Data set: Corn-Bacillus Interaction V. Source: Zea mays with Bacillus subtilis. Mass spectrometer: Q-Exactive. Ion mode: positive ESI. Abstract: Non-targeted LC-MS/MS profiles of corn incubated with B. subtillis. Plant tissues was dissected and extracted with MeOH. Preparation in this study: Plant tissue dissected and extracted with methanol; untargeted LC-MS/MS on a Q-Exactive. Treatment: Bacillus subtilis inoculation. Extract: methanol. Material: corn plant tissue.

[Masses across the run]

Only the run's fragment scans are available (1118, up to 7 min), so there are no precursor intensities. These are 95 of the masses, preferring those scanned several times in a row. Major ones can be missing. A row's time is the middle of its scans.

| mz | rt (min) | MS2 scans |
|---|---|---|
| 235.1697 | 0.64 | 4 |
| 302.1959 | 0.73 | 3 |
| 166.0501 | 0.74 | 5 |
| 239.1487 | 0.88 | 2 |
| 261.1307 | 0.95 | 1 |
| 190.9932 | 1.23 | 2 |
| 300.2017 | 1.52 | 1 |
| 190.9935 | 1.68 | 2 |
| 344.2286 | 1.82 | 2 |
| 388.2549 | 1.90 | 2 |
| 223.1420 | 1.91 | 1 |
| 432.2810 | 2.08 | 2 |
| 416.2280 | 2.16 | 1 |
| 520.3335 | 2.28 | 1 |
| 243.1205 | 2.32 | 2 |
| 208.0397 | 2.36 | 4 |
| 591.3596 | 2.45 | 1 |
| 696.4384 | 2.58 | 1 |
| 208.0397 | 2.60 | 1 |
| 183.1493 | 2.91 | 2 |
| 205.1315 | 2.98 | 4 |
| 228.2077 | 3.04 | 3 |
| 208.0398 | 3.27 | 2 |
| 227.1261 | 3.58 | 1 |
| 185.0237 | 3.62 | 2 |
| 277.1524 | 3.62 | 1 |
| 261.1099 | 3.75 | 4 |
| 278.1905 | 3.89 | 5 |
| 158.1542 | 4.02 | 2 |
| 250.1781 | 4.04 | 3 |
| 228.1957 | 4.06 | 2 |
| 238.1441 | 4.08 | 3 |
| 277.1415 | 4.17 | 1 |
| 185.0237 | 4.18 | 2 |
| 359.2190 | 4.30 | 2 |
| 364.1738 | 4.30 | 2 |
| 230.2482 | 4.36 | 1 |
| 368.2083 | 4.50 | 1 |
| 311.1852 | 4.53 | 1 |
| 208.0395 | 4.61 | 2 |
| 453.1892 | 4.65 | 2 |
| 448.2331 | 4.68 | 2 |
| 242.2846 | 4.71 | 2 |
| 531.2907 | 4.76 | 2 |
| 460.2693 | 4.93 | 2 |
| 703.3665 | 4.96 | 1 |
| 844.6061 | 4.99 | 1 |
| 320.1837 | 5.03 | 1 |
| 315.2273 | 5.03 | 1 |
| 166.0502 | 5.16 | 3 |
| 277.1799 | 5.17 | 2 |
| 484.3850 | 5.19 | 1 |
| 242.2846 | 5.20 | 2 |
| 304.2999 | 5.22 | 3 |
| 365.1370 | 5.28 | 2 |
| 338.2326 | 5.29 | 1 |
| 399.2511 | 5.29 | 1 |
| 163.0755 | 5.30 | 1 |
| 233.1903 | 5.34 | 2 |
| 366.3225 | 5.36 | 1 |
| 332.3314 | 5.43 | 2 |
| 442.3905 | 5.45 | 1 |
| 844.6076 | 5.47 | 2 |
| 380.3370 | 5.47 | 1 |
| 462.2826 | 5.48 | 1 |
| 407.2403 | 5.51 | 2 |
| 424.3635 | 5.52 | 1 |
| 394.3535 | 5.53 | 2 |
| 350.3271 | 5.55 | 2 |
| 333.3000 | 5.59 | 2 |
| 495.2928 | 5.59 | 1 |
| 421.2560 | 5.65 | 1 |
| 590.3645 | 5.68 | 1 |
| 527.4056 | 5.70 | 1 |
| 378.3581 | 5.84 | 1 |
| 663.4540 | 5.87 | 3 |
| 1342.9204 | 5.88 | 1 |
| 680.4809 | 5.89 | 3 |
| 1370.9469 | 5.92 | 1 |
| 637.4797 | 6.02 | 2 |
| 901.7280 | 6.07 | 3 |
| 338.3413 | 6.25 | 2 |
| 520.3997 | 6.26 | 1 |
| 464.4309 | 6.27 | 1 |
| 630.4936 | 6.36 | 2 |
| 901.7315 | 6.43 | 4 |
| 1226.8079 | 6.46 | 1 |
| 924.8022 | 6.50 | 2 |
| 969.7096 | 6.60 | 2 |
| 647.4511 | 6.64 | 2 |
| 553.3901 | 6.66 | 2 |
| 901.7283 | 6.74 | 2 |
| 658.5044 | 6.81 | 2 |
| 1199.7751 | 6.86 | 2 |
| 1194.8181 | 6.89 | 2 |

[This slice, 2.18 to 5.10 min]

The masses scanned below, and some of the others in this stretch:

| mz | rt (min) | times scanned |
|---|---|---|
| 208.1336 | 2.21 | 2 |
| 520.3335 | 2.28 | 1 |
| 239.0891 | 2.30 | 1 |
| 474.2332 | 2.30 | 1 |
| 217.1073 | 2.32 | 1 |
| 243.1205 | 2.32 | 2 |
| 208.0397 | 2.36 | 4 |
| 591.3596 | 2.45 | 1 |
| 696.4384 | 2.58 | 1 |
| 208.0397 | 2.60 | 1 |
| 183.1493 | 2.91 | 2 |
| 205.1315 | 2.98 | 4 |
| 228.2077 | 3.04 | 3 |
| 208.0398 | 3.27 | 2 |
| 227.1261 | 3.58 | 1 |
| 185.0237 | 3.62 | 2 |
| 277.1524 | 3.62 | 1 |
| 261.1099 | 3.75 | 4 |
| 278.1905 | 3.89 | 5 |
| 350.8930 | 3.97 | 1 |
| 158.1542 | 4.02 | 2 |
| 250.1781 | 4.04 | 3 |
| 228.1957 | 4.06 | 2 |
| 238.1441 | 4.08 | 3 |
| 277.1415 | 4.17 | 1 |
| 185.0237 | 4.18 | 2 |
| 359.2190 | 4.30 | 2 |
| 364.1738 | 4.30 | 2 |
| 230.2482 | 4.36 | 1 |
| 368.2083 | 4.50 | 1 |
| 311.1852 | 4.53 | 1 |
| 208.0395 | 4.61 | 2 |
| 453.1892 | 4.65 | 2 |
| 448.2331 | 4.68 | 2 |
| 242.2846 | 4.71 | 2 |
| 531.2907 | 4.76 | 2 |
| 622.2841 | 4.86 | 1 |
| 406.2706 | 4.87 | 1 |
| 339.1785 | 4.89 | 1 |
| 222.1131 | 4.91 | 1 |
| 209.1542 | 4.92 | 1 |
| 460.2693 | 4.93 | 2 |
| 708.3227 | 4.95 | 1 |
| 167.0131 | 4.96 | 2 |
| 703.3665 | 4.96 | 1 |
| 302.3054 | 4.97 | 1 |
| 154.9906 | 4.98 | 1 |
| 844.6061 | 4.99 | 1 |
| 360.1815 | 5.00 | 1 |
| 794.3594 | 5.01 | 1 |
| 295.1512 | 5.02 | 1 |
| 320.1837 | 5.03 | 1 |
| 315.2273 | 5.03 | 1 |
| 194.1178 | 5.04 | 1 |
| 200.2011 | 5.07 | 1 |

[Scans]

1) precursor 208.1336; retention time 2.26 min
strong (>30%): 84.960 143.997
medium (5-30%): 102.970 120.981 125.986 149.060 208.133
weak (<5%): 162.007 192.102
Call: Best ion formula, uncertain: C12H18NO2+. Some main peaks are unassigned, so the spectrum may be mixed.

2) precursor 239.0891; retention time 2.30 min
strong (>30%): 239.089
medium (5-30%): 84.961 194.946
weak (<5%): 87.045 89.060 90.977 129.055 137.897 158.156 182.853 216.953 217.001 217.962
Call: Composition C10H16NaO5+; not identified further. Another ion of the same compound would help confirm this.

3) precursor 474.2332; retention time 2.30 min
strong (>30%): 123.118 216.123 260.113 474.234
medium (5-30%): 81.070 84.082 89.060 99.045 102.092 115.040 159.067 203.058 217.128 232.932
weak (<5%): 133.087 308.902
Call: Best ion formula, uncertain: C22H36NO10+. (p = 0.70).
Peaks:
81.070 C6H9+
84.082 C5H10N+
89.060 C4H9O2+
99.045 C5H7O2+
102.092 C5H12NO+
115.040 C5H7O3+
159.067 C10H9NO+•
203.058 C11H9NO3+•
216.123 C10H18NO4+
260.113 C11H18NO6+
474.234 precursor

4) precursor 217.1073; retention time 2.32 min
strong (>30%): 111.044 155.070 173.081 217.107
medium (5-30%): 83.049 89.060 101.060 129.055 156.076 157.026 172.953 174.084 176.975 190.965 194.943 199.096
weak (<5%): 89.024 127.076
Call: [M+H]+ of C10H16O5; best candidate, uncertain: Lactone G (AA-DEG), O=C1CCCCC(=O)OCCOCCO1. (p = 0.62).
Ranked candidates for C10H16O5 [M+H]+:
Lactone G (AA-DEG), O=C1CCCCC(=O)OCCOCCO1 (0.62)
not listed (0.38)
Peaks:
83.049 C5H7O+
89.060 C4H9O2+
101.060 C5H9O2+
111.044 C6H7O2+
129.055 C6H9O3+
155.070 C8H11O3+
173.081 C8H13O4+
199.096 C10H15O4+
217.107 precursor

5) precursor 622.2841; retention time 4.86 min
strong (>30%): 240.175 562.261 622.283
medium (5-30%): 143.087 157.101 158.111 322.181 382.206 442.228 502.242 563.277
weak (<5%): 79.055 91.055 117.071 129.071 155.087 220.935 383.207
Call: Neutral losses: C2H4O2 to 562.261. Formula: undetermined. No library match.

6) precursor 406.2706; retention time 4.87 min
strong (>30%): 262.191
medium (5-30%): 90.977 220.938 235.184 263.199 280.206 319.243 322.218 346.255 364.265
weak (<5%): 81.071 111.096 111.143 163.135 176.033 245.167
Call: Best ion formula, uncertain: C22H36N3O4+. Another ion of the same compound would help confirm this. (p = 0.72).
Peaks:
81.071 C6H9+
262.191 C15H24N3O+
263.199 C15H25N3O+•
280.206 C20H26N+

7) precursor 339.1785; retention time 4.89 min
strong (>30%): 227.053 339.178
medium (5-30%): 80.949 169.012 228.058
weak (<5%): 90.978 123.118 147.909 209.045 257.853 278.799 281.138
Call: Best ion formula, uncertain: C16H28NaO6+. This scan alone may not settle the call. (p = 0.79).
Peaks:
227.053 C8H12NaO6+
339.178 precursor

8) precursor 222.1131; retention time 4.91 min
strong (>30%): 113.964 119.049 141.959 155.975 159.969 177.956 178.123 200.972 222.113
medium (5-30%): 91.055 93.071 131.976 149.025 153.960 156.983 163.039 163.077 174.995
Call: Best ion formula, uncertain: C12H16NO3+. This spectrum alone may not be enough to confirm it. Some main peaks are unassigned, so the spectrum may be mixed.

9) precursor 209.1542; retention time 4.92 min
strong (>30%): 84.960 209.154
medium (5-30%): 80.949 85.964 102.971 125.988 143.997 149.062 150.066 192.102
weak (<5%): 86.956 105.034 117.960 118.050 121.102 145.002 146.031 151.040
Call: Best ion formula, uncertain: C13H21O2+. This spectrum alone may not be enough to confirm it.

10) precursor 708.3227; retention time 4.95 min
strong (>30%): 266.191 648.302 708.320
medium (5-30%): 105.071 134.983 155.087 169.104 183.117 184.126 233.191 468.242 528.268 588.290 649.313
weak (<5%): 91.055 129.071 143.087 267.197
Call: Neutral losses: C2H4O2 to 648.302. Formula: undetermined. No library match.

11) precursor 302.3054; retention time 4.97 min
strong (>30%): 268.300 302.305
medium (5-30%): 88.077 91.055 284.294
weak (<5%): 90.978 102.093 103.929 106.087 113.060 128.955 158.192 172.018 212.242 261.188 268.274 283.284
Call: Composition C18H40NO2+; not identified further. This scan alone may not settle the call.

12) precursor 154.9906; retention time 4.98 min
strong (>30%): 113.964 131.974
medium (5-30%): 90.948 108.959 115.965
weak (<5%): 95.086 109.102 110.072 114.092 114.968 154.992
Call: Likely inorganic or metal-containing ion. (p = 0.80)

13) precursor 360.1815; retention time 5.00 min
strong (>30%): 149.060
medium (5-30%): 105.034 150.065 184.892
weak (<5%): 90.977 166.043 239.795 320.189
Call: Best ion formula, uncertain: C20H26NO5+. This scan alone may not settle the call. (p = 0.80).
Peaks:
105.034 C7H5O+
149.060 C9H9O2+

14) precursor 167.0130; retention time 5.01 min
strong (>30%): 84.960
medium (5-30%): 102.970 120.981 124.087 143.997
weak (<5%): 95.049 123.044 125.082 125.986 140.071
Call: Likely inorganic or metal-containing ion. (p = 0.80)

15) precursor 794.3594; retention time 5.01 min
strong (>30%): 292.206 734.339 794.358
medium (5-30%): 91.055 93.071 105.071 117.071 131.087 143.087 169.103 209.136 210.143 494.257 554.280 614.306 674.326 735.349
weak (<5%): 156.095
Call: Neutral losses: C2H4O2 to 734.339. Formula: undetermined. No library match.

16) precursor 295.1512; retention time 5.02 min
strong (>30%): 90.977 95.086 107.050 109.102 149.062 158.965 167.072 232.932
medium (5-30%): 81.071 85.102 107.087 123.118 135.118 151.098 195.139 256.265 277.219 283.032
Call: Formula: undetermined. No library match.

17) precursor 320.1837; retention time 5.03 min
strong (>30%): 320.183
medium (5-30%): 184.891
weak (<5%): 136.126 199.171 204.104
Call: Best ion formula, uncertain: C16H27NNaO4+. This scan alone may not settle the call.

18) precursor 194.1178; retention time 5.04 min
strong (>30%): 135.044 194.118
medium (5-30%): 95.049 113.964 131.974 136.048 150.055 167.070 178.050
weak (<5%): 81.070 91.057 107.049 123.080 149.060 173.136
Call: Likely formula C11H15NO2 ([M+H]+, ion C11H16NO2+). (p = 0.72).
Peaks:
95.049 C6H7O+
107.049 C7H7O+
135.044 C8H7O2+
149.060 C9H9O2+
150.055 C8H8NO2+
194.118 precursor

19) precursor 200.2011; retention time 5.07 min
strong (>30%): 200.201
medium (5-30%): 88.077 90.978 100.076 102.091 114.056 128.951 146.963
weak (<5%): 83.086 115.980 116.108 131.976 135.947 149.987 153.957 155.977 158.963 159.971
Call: Likely formula C12H25NO ([M+H]+, ion C12H26NO+).

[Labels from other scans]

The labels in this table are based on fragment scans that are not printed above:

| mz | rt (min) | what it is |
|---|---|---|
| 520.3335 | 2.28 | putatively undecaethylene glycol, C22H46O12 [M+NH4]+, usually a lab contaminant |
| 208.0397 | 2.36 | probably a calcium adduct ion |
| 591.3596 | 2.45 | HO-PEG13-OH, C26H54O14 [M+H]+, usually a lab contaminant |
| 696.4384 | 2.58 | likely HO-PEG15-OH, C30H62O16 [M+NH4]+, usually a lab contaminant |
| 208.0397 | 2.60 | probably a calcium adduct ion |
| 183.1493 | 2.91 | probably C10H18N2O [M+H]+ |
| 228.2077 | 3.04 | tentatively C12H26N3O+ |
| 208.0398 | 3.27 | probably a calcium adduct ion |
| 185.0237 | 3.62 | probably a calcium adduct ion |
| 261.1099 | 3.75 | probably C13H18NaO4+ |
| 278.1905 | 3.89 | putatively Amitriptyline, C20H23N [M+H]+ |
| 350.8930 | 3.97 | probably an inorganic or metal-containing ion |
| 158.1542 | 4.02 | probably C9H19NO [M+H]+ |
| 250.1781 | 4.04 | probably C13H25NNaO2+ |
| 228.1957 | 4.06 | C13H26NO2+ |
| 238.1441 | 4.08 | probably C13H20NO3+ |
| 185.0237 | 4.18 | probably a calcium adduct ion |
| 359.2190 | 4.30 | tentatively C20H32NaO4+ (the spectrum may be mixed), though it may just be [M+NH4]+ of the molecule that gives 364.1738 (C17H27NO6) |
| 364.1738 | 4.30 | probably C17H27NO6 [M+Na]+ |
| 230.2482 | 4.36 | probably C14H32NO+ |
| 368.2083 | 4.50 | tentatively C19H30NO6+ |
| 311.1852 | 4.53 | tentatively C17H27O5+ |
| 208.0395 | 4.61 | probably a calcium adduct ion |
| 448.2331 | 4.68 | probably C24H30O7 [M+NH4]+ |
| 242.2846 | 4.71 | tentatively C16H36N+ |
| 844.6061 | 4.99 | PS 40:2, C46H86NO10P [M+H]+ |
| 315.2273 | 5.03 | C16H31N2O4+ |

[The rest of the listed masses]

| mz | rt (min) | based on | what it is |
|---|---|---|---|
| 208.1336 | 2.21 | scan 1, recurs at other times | tentatively C12H18NO2+ (the spectrum may be mixed) (perhaps background, or a peak's tail) |
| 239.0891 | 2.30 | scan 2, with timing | probably [M+Na]+ of the molecule that gives 217.1073 (tentatively Lactone G (AA-DEG)), usually a lab contaminant |
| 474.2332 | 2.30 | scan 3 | tentatively C22H36NO10+ |
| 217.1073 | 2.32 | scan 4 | tentatively Lactone G (AA-DEG), C10H16O5 [M+H]+, usually a lab contaminant |
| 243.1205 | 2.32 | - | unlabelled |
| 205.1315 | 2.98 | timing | probably [M+Na]+ of the molecule that gives 183.1493 (C10H18N2O) |
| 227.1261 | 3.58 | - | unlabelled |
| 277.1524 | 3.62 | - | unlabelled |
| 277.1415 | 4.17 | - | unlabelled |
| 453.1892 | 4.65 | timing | probably [M+Na]+ of the molecule that gives 448.2331 (C24H30O7) |
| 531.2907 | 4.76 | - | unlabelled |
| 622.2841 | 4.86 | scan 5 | unlabelled |
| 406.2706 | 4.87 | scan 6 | tentatively C22H36N3O4+ |
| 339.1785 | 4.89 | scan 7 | tentatively C16H28NaO6+ |
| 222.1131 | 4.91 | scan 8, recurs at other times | tentatively C12H16NO3+ (the spectrum may be mixed) (perhaps background, or a peak's tail) |
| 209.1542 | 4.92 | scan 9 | tentatively C13H21O2+ |
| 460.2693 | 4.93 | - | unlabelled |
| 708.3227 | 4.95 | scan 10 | unlabelled |
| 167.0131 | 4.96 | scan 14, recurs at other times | probably an inorganic or metal-containing ion (perhaps background, or a peak's tail) |
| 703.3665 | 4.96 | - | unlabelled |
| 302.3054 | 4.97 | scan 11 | probably C18H40NO2+ |
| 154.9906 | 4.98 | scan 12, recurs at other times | probably an inorganic or metal-containing ion (perhaps background, or a peak's tail) |
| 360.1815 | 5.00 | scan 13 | tentatively C20H26NO5+ |
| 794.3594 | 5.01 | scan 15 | unlabelled |
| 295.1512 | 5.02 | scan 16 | unlabelled |
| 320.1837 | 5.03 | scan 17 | tentatively C16H27NNaO4+ |
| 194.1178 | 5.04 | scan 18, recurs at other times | probably C11H15NO2 [M+H]+ (perhaps background, or a peak's tail) |
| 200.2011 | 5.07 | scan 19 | probably C12H25NO [M+H]+ |

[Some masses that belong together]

- At 2.32 min, 2 masses probably come from one molecule, tentatively Lactone G (AA-DEG) (C10H16O5), usually a lab contaminant: 217.1073 [M+H]+ and 239.0891 [M+Na]+.
- At 2.91 min, 2 masses probably come from one molecule, C10H18N2O: 183.1493 [M+H]+ and 205.1315 [M+Na]+.
- At 4.68 min, 2 masses probably come from one molecule, C24H30O7: 448.2331 [M+NH4]+ and 453.1892 [M+Na]+.